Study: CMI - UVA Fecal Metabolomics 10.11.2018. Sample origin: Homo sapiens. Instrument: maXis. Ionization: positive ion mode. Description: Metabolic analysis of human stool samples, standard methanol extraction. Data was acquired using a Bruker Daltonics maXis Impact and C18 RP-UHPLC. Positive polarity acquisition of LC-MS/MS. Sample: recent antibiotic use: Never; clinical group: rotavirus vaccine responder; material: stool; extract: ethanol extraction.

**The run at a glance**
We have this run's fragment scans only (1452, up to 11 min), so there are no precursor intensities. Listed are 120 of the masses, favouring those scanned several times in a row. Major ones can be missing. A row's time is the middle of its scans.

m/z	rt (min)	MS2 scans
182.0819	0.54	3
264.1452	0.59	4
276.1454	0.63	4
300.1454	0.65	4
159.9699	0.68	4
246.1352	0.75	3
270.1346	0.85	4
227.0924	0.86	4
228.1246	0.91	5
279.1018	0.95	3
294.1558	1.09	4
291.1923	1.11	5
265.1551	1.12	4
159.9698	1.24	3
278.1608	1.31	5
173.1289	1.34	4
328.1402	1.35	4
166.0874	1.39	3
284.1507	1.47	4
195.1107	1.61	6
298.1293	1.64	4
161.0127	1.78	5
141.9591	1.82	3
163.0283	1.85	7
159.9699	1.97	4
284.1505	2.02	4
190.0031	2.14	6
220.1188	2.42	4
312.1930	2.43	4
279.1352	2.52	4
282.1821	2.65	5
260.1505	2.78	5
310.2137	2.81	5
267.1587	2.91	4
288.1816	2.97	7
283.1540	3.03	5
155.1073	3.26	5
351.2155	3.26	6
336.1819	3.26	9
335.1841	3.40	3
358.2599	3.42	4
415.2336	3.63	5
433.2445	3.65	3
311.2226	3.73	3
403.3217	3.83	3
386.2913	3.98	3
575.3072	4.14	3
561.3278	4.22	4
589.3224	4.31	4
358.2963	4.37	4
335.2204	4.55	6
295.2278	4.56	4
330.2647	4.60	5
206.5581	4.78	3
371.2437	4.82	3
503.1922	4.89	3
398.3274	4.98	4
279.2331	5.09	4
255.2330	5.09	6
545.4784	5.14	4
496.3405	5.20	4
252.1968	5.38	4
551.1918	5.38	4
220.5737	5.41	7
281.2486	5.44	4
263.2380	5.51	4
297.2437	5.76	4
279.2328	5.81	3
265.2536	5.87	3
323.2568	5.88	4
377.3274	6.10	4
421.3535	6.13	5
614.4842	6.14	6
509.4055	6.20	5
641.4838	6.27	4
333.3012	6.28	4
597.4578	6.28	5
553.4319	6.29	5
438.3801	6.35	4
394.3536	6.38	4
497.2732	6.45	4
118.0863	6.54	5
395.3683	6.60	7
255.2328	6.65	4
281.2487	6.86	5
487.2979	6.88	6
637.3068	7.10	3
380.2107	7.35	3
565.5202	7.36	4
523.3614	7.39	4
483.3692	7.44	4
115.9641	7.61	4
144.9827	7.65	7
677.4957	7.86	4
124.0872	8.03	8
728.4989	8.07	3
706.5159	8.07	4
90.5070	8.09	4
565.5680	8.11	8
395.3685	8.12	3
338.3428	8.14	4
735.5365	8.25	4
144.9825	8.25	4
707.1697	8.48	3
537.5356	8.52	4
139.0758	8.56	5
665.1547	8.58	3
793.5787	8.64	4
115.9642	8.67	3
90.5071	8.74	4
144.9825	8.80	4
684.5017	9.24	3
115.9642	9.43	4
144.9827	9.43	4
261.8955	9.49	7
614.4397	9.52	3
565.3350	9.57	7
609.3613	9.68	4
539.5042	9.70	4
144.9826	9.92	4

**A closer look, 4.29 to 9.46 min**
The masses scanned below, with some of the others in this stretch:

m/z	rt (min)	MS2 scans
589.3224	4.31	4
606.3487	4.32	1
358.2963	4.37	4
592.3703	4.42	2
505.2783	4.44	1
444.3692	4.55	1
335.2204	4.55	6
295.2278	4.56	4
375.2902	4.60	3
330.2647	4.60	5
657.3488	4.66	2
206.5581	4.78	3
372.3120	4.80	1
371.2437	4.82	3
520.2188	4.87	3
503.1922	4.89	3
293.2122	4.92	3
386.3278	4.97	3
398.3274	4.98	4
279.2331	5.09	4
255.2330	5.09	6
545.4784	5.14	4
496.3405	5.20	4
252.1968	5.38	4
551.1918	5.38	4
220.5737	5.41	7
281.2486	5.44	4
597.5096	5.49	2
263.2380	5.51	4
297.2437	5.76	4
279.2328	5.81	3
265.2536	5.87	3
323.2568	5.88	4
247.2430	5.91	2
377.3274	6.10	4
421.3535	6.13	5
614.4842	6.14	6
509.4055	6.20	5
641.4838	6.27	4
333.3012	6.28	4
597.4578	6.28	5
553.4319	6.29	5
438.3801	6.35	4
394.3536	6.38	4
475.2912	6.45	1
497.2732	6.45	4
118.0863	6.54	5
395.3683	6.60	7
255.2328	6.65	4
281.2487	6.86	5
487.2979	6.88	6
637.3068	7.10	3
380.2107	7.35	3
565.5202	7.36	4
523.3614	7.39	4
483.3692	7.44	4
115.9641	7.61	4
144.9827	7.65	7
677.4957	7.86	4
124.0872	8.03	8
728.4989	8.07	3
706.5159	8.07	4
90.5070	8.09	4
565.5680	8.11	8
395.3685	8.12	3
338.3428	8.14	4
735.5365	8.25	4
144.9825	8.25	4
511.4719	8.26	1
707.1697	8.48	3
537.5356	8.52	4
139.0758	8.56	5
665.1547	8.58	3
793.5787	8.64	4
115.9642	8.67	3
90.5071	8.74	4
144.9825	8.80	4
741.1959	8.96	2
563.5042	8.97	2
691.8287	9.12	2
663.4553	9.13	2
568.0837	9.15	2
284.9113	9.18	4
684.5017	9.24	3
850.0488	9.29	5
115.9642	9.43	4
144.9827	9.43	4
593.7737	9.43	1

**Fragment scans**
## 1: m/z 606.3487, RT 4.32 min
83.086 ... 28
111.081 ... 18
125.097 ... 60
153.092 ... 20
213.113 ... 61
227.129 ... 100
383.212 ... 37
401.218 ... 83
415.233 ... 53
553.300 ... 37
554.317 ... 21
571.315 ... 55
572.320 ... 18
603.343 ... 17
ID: The ion is C29H52NO12+. Class: Glycerolipids.
Annotated peaks:
83.086: C6H11+
111.081: C7H11O+
125.097: C8H13O+
153.092: C9H13O2+
213.113: C11H17O4+
227.129: C12H19O4+
401.218: C20H33O8+
415.233: C21H35O8+
553.300: C29H45O10+ (loss of 2 H2O + NH3)
554.317: C25H48NO12+ (loss of C4H4)
571.315: C29H47O11+ (loss of H2O + NH3)

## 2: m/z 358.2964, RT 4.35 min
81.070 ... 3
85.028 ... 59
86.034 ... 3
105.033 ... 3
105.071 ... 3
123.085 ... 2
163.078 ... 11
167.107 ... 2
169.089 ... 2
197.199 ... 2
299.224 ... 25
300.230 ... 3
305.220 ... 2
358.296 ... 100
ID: Lipid: CAR 13:0 (C20H39NO4, [M+H]+). The spectrum gives chain length, not branching or attachment site.
Annotated peaks:
81.070: C6H9+
85.028: C4H5O2+
105.033: C7H5O+
105.071: C8H9+
358.296: C20H40NO4+ (precursor)

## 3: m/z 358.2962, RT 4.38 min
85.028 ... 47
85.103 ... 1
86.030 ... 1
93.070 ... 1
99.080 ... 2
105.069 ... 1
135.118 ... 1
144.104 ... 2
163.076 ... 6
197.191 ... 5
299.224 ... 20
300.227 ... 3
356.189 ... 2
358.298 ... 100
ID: CAR 13:0, C20H39NO4, [M+H]+; acylcarnitine by its class-specific fragments.
Annotated peaks:
85.028: C4H5O2+
163.076: C10H11O2+
197.191: C13H25O+
299.224: C17H31O4+ (loss of C3H9N)
358.298: C20H40NO4+ (precursor)

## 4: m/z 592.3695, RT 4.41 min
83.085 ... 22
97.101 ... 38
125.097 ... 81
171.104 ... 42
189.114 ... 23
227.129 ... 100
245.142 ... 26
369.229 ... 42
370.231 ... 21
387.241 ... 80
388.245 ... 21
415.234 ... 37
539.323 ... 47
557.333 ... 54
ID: The ion is C29H54NO11+.
Annotated peaks:
83.085: C6H11+
97.101: C7H13+
125.097: C8H13O+
171.104: C12H13N+•
227.129: C12H19O4+
245.142: C15H19NO2+•
369.229: C20H33O6+
415.234: C21H35O8+
539.323: C29H47O9+ (loss of 2 H2O + NH3)
557.333: C29H49O10+ (loss of H2O + NH3)

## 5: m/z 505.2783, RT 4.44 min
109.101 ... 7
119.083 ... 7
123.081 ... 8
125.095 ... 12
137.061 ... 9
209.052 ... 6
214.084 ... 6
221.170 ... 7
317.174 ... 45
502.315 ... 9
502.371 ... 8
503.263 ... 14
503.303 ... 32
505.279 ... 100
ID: Small ions: 123.081 C8H11O+.

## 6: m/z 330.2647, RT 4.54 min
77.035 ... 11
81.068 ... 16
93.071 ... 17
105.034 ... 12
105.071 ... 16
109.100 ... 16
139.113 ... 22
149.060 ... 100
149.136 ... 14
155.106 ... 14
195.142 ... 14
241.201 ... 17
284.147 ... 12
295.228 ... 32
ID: The ion is C18H36NO4+.
Annotated peaks:
93.071: C7H9+
105.034: C7H5O+
105.071: C8H9+
139.113: C9H15O+
149.060: C9H9O2+
295.228: C18H31O3+ (loss of H2O + NH3)

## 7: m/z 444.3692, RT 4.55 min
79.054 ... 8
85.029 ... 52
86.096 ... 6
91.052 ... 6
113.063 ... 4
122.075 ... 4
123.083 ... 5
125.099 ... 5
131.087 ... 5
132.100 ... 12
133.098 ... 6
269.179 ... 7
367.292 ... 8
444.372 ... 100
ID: acylcarnitine; CAR 18:0;O; C25H49NO5; [M+H]+.
Annotated peaks:
79.054: C6H7+
85.029: C4H5O2+
86.096: C5H12N+
444.372: C25H50NO5+ (precursor)

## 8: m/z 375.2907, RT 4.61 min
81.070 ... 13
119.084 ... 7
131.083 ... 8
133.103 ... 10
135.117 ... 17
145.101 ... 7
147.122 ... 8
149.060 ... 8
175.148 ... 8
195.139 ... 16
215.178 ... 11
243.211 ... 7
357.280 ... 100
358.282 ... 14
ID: The ion is C24H39O3+. Class: Steroids and steroid derivatives.
Annotated peaks:
81.070: C6H9+
135.117: C10H15+
145.101: C11H13+
149.060: C9H9O2+
175.148: C13H19+
195.139: C12H19O2+
243.211: C18H27+
357.280: C24H37O2+ (loss of H2O)

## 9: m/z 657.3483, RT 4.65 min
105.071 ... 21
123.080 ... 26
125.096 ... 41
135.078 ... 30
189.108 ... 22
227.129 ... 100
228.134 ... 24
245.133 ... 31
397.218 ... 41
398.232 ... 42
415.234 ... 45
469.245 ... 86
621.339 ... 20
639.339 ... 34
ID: Neutral losses: H2O to 639.339.

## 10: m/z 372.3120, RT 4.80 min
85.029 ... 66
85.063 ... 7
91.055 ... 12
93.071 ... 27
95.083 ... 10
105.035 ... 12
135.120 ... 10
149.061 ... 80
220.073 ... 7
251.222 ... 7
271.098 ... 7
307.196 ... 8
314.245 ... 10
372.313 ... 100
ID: The ion is C21H42NO4+.
Annotated peaks:
85.029: C4H5O2+
91.055: C7H7+
93.071: C7H9+
149.061: C9H9O2+
372.313: C21H42NO4+ (precursor)

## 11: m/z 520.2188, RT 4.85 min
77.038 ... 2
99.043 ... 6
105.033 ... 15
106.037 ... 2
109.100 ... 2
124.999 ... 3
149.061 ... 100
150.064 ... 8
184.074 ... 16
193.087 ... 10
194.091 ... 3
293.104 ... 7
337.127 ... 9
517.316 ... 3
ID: C26H34NO10+; most likely C26H30O10 as [M+NH4]+. No structure assigned. Class: Benzene and substituted derivatives.
Structure candidates for C26H30O10 [M+NH4]+, most likely first:
O=C(CCC(=O)OCCOCCOC(=O)c1ccccc1)OCCOCCOC(=O)c1ccccc1 (in silico) 23%
something else 77%
Annotated peaks:
105.033: C7H5O+
149.061: C9H9O2+
193.087: C11H13O3+

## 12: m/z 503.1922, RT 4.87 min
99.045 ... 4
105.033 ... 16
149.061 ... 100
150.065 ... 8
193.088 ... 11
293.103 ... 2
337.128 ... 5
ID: Comes out with scan 11, and together they fit one molecule, C26H30O10, as [M+NH4]+ there and [M+H]+ here. So this ion is probably C26H31O10+.
Structure candidates for C26H30O10 [M+H]+, most likely first:
O=C(CCC(=O)OCCOCCOC(=O)c1ccccc1)OCCOCCOC(=O)c1ccccc1 (in silico) 22%
something else 78%
Annotated peaks:
105.033: C7H5O+
149.061: C9H9O2+
337.128: C17H21O7+

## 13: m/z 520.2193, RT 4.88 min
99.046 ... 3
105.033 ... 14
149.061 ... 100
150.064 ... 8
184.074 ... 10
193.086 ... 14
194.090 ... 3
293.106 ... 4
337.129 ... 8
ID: C26H34NO10+; most likely C26H30O10 as [M+NH4]+. No structure assigned. Class: Benzene and substituted derivatives.
Structure candidates for C26H30O10 [M+NH4]+, most likely first:
O=C(CCC(=O)OCCOCCOC(=O)c1ccccc1)OCCOCCOC(=O)c1ccccc1 (in silico) 23%
something else 77%
Annotated peaks:
105.033: C7H5O+
149.061: C9H9O2+
193.086: C11H13O3+
337.129: C17H21O7+

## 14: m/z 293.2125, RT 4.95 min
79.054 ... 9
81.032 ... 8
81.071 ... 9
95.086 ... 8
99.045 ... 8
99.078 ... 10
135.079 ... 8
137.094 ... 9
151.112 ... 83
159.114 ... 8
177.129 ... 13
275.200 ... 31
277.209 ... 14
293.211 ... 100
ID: The ion is C18H29O3+.
Structure candidates for C18H28O3 [M+H]+, most likely first:
Mueggelone, CCC=CCC1OC1C=CC1CCCCCCCC(=O)O1 21%
12,13(S)-EOTrE, CCC=CCC1OC1=CC=CCCCCCCCC(=O)O 7%
something else 72%
Annotated peaks:
79.054: C6H7+
95.086: C7H11+
151.112: C10H15O+
177.129: C12H17O+
275.200: C18H27O2+ (loss of H2O)
293.211: C18H29O3+ (precursor)

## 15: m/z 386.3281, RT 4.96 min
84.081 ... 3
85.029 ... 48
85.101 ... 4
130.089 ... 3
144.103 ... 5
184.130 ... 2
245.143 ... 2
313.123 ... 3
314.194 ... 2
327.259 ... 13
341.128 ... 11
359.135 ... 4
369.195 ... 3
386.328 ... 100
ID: The ion is C22H44NO4+. Class: Fatty Acyls.
Annotated peaks:
84.081: C5H10N+
85.029: C4H5O2+
85.101: C6H13+
386.328: C22H44NO4+ (precursor)

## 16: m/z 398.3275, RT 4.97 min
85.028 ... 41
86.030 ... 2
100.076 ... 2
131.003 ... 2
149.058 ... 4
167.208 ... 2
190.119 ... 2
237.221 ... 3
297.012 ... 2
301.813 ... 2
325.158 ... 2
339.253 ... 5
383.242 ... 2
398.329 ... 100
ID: The ion is C23H44NO4+. Class: Fatty Acyls.
Annotated peaks:
85.028: C4H5O2+
100.076: C5H10NO+
237.221: C16H29O+
339.253: C20H35O4+ (loss of C3H9N)
398.329: C23H44NO4+ (precursor)

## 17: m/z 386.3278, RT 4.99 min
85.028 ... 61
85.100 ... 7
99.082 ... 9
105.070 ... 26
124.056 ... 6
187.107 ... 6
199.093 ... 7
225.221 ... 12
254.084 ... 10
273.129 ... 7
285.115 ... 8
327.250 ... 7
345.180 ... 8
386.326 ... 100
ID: The ion is C22H44NO4+. Class: Fatty Acyls.
Annotated peaks:
85.028: C4H5O2+
105.070: C8H9+
225.221: C15H29O+
386.326: C22H44NO4+ (precursor)

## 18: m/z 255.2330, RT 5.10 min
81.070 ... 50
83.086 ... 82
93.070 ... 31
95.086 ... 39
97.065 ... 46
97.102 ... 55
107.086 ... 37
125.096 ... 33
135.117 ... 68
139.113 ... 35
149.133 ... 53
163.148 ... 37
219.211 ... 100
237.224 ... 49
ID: The ion is C16H31O2+. Class: Fatty Acyls.
Annotated peaks:
81.070: C6H9+
83.086: C6H11+
93.070: C7H9+
95.086: C7H11+
97.065: C6H9O+
97.102: C7H13+
107.086: C8H11+
125.096: C8H13O+
135.117: C10H15+
139.113: C9H15O+
219.211: C16H27+ (loss of 2 H2O)

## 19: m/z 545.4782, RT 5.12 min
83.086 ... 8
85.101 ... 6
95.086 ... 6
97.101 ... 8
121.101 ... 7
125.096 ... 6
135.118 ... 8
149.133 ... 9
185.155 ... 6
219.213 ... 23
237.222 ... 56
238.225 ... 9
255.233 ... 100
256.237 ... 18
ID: The ion is C32H65O6+. Class: Fatty Acyls.
Annotated peaks:
83.086: C6H11+
85.101: C6H13+
95.086: C7H11+
97.101: C7H13+
121.101: C9H13+
125.096: C8H13O+
135.118: C10H15+
149.133: C11H17+
185.155: C11H21O2+
237.222: C16H29O+
255.233: C16H31O2+

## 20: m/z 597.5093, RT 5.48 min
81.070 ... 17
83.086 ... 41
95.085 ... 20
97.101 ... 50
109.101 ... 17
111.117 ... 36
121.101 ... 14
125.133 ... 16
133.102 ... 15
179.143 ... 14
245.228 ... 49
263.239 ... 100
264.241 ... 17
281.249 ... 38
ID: The ion is C36H69O6+. Class: Fatty Acyls.
Annotated peaks:
81.070: C6H9+
83.086: C6H11+
95.085: C7H11+
97.101: C7H13+
109.101: C8H13+
111.117: C8H15+
121.101: C9H13+
125.133: C9H17+
133.102: C10H13+
179.143: C12H19O+

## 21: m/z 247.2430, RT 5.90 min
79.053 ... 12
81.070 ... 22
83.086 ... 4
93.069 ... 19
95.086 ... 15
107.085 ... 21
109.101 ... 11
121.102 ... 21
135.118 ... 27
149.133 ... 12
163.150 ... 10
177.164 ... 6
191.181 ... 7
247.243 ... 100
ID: The ion is C18H31+.
Annotated peaks:
81.070: C6H9+
83.086: C6H11+
93.069: C7H9+
95.086: C7H11+
107.085: C8H11+
109.101: C8H13+
121.102: C9H13+
135.118: C10H15+
149.133: C11H17+ (loss of C7H14)
177.164: C13H21+ (loss of C5H10)
191.181: C14H23+ (loss of C4H8)
247.243: C18H31+ (precursor)

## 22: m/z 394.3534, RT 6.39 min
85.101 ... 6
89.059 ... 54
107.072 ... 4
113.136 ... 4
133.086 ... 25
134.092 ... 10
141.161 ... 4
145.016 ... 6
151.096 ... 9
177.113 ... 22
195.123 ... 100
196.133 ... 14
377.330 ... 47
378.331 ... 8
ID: C21H48NO5+; most likely C21H44O5 as [M+NH4]+. No structure assigned. Class: Organooxygen compounds.
Annotated peaks:
85.101: C6H13+
151.096: C6H15O4+
195.123: C8H19O5+

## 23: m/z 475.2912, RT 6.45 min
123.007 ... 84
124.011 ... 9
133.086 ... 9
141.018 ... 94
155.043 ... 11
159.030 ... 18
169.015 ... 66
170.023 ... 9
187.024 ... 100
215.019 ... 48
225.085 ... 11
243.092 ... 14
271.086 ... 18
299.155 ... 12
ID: C24H43O9+; most likely C24H42O9 as [M+H]+. No structure assigned.
Structure candidates for C24H42O9 [M+H]+, most likely first:
CCCCOC(=O)CC(C(=O)OCCCC)C(C(=O)OCCCC)C(O)C(=O)OCCCC (in silico) 12%
something else 88%
Annotated peaks:
133.086: C6H13O3+
141.018: C6H5O4+
159.030: C6H7O5+
187.024: C7H7O6+
215.019: C8H7O7+

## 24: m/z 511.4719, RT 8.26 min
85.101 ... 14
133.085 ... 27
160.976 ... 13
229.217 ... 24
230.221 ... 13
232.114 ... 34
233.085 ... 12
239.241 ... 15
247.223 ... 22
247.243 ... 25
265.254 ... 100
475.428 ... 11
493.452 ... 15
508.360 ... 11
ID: Best ion formula, uncertain: C32H63O4+. A better scan would help confirm this.

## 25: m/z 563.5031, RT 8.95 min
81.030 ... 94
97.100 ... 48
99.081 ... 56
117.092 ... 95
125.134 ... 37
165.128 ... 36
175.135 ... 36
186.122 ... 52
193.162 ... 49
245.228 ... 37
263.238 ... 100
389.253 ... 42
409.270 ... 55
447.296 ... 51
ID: Best ion formula, uncertain: C34H68NaO4+. Much of the strong signal is not assigned to this ion.

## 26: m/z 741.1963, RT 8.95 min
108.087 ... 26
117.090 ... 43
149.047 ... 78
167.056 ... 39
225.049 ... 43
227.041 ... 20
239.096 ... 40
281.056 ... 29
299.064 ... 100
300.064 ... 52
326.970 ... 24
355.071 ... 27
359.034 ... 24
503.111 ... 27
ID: Likely siloxane background ion.

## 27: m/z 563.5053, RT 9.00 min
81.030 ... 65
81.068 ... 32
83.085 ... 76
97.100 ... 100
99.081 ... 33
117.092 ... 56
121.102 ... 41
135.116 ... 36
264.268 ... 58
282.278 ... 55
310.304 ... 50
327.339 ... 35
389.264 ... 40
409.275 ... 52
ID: Best ion formula, uncertain: C36H67O4+. Much of the strong signal is not assigned to this ion.

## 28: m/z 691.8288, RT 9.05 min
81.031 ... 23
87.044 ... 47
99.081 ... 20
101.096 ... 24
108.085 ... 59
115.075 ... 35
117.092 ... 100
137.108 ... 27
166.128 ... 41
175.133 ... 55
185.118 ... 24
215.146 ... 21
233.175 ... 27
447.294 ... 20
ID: Small ions: 137.108 C8H13N2+, 117.092 C6H13O2+, 101.096 C6H13O+, 99.081 C6H11O+, 87.044 C4H7O2+.

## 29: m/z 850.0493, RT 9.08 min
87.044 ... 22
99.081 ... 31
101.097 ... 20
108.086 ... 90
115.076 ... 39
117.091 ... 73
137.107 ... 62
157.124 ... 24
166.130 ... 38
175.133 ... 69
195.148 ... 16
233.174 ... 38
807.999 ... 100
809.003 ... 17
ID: Small ions: 115.076 C6H11O2+, 101.097 C6H13O+, 99.081 C6H11O+, 87.044 C4H7O2+.

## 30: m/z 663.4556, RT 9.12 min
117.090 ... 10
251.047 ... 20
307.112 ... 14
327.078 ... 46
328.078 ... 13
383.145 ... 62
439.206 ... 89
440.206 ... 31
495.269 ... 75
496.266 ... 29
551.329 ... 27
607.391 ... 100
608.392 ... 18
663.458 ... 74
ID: [M+H]+ of C42H63O4P, probably Tris(2,4-di-tert-butylphenyl)phosphate, CC(C)(C)c1ccc(OP(=O)(Oc2ccc(C(C)(C)C)cc2C(C)(C)C)Oc2ccc(C(C)(C)C)cc2C(C)(C)C)c(C(C)(C)C)c1. Class: Organic phosphoric acids and derivatives.
Structure candidates for C42H63O4P [M+H]+, most likely first:
Tris(2,4-di-tert-butylphenyl)phosphate, CC(C)(C)c1ccc(OP(=O)(Oc2ccc(C(C)(C)C)cc2C(C)(C)C)Oc2ccc(C(C)(C)C)cc2C(C)(C)C)c(C(C)(C)C)c1 78%
something else 22%
Annotated peaks:
251.047: C12H12O4P+
307.112: C23H15O+
327.078: C18H16O4P+
439.206: C26H32O4P+
495.269: C30H40O4P+
551.329: C34H48O4P+
607.391: C38H56O4P+ (loss of C4H8)
663.458: C42H64O4P+ (precursor)

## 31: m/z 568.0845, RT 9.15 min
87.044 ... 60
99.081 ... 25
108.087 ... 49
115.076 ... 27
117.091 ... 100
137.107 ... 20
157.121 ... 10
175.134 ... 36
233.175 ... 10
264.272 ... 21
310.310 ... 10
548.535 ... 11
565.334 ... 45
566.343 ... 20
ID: Small ions: 137.107 C8H13N2+, 117.091 C6H13O2+, 115.076 C6H11O2+, 99.081 C6H11O+, 87.044 C4H7O2+.

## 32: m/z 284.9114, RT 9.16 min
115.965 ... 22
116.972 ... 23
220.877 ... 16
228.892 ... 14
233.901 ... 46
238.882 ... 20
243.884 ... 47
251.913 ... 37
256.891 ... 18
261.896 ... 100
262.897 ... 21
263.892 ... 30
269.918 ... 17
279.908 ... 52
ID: Likely inorganic or metal-containing ion.

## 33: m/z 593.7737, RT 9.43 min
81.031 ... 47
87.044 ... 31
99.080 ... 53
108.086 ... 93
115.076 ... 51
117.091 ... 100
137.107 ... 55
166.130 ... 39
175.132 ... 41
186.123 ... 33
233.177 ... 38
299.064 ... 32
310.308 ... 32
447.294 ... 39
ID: Small ions: 137.107 C8H13N2+, 117.091 C6H13O2+, 115.076 C6H11O2+, 87.044 C4H7O2+.

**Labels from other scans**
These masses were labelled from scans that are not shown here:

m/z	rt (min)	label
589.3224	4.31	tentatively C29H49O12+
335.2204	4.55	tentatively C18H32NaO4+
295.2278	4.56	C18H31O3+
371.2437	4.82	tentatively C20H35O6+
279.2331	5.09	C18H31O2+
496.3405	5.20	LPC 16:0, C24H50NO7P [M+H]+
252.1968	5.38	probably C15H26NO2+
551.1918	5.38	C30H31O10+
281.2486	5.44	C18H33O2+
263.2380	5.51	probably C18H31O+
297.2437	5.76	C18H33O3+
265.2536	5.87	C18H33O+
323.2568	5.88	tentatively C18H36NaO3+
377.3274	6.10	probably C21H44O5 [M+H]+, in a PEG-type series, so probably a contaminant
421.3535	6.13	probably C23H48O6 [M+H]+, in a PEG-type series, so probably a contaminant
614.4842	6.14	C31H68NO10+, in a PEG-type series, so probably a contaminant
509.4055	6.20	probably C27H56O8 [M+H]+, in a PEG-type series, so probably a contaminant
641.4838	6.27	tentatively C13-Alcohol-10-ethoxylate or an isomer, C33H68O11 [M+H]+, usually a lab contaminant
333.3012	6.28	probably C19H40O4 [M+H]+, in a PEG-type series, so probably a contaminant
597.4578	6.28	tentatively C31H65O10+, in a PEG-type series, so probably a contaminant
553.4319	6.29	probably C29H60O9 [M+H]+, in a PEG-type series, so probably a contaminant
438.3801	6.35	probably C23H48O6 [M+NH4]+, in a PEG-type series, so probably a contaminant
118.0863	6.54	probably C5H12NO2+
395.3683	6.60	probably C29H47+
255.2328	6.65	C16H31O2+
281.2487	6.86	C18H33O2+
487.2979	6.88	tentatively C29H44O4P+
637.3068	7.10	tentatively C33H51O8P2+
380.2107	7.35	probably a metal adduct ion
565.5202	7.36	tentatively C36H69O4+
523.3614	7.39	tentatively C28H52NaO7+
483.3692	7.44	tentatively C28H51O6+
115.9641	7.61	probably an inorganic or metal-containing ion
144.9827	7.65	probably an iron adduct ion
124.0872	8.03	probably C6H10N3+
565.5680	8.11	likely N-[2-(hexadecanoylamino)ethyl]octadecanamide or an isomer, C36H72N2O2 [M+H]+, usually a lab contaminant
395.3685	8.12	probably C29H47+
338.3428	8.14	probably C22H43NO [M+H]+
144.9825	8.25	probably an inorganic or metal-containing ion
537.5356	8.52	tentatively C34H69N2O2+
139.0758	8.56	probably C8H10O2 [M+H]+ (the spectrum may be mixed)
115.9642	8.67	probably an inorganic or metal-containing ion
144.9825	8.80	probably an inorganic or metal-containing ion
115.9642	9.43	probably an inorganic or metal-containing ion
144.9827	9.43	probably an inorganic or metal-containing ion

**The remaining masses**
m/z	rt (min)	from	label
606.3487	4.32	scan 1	C29H52NO12+
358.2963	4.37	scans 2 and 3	CAR 13:0, C20H39NO4 [M+H]+
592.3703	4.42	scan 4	C29H54NO11+
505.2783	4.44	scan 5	unknown
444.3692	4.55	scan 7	CAR 18:0;O, C25H49NO5 [M+H]+
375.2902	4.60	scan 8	C24H39O3+
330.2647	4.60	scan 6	C18H36NO4+
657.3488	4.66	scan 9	unknown
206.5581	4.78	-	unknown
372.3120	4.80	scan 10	C21H42NO4+
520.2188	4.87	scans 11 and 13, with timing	probably [M+NH4]+ of the molecule that gives 503.1922 (C26H30O10)
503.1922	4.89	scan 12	probably C26H30O10 [M+H]+
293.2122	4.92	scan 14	C18H29O3+
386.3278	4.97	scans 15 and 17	C22H44NO4+
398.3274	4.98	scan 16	C23H44NO4+
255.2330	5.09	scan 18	C16H31O2+
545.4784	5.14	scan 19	C32H65O6+
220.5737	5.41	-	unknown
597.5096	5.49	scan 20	C36H69O6+
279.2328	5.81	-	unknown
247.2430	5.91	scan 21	C18H31+
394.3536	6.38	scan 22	probably C21H44O5 [M+NH4]+, in a PEG-type series, so probably a contaminant
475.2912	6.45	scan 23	probably C24H42O9 [M+H]+
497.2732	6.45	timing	probably [M+Na]+ of the molecule that gives 475.2912 (C24H42O9)
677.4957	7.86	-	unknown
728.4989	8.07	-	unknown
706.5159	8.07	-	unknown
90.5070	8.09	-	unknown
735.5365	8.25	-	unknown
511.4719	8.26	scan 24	tentatively C32H63O4+
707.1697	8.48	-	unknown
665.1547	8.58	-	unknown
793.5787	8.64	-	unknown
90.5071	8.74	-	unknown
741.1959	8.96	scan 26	probably a siloxane background ion
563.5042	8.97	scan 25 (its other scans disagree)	tentatively C34H68NaO4+ (the spectrum may be mixed)
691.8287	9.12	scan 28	unknown
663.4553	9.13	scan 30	likely Tris(2,4-di-tert-butylphenyl)phosphate, C42H63O4P [M+H]+, usually a lab contaminant
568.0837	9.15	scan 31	unknown
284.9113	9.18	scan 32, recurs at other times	probably an inorganic or metal-containing ion (perhaps background, or a peak's tail)
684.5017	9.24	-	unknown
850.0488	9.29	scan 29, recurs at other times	unknown (perhaps background, or a peak's tail)
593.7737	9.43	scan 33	unknown

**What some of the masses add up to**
- At 4.89 min, 2 masses probably come from one molecule, C26H30O10: 503.1922 [M+H]+ and 520.2188 [M+NH4]+.
- At 6.45 min, 2 masses probably come from one molecule, C24H42O9: 475.2912 [M+H]+ and 497.2732 [M+Na]+.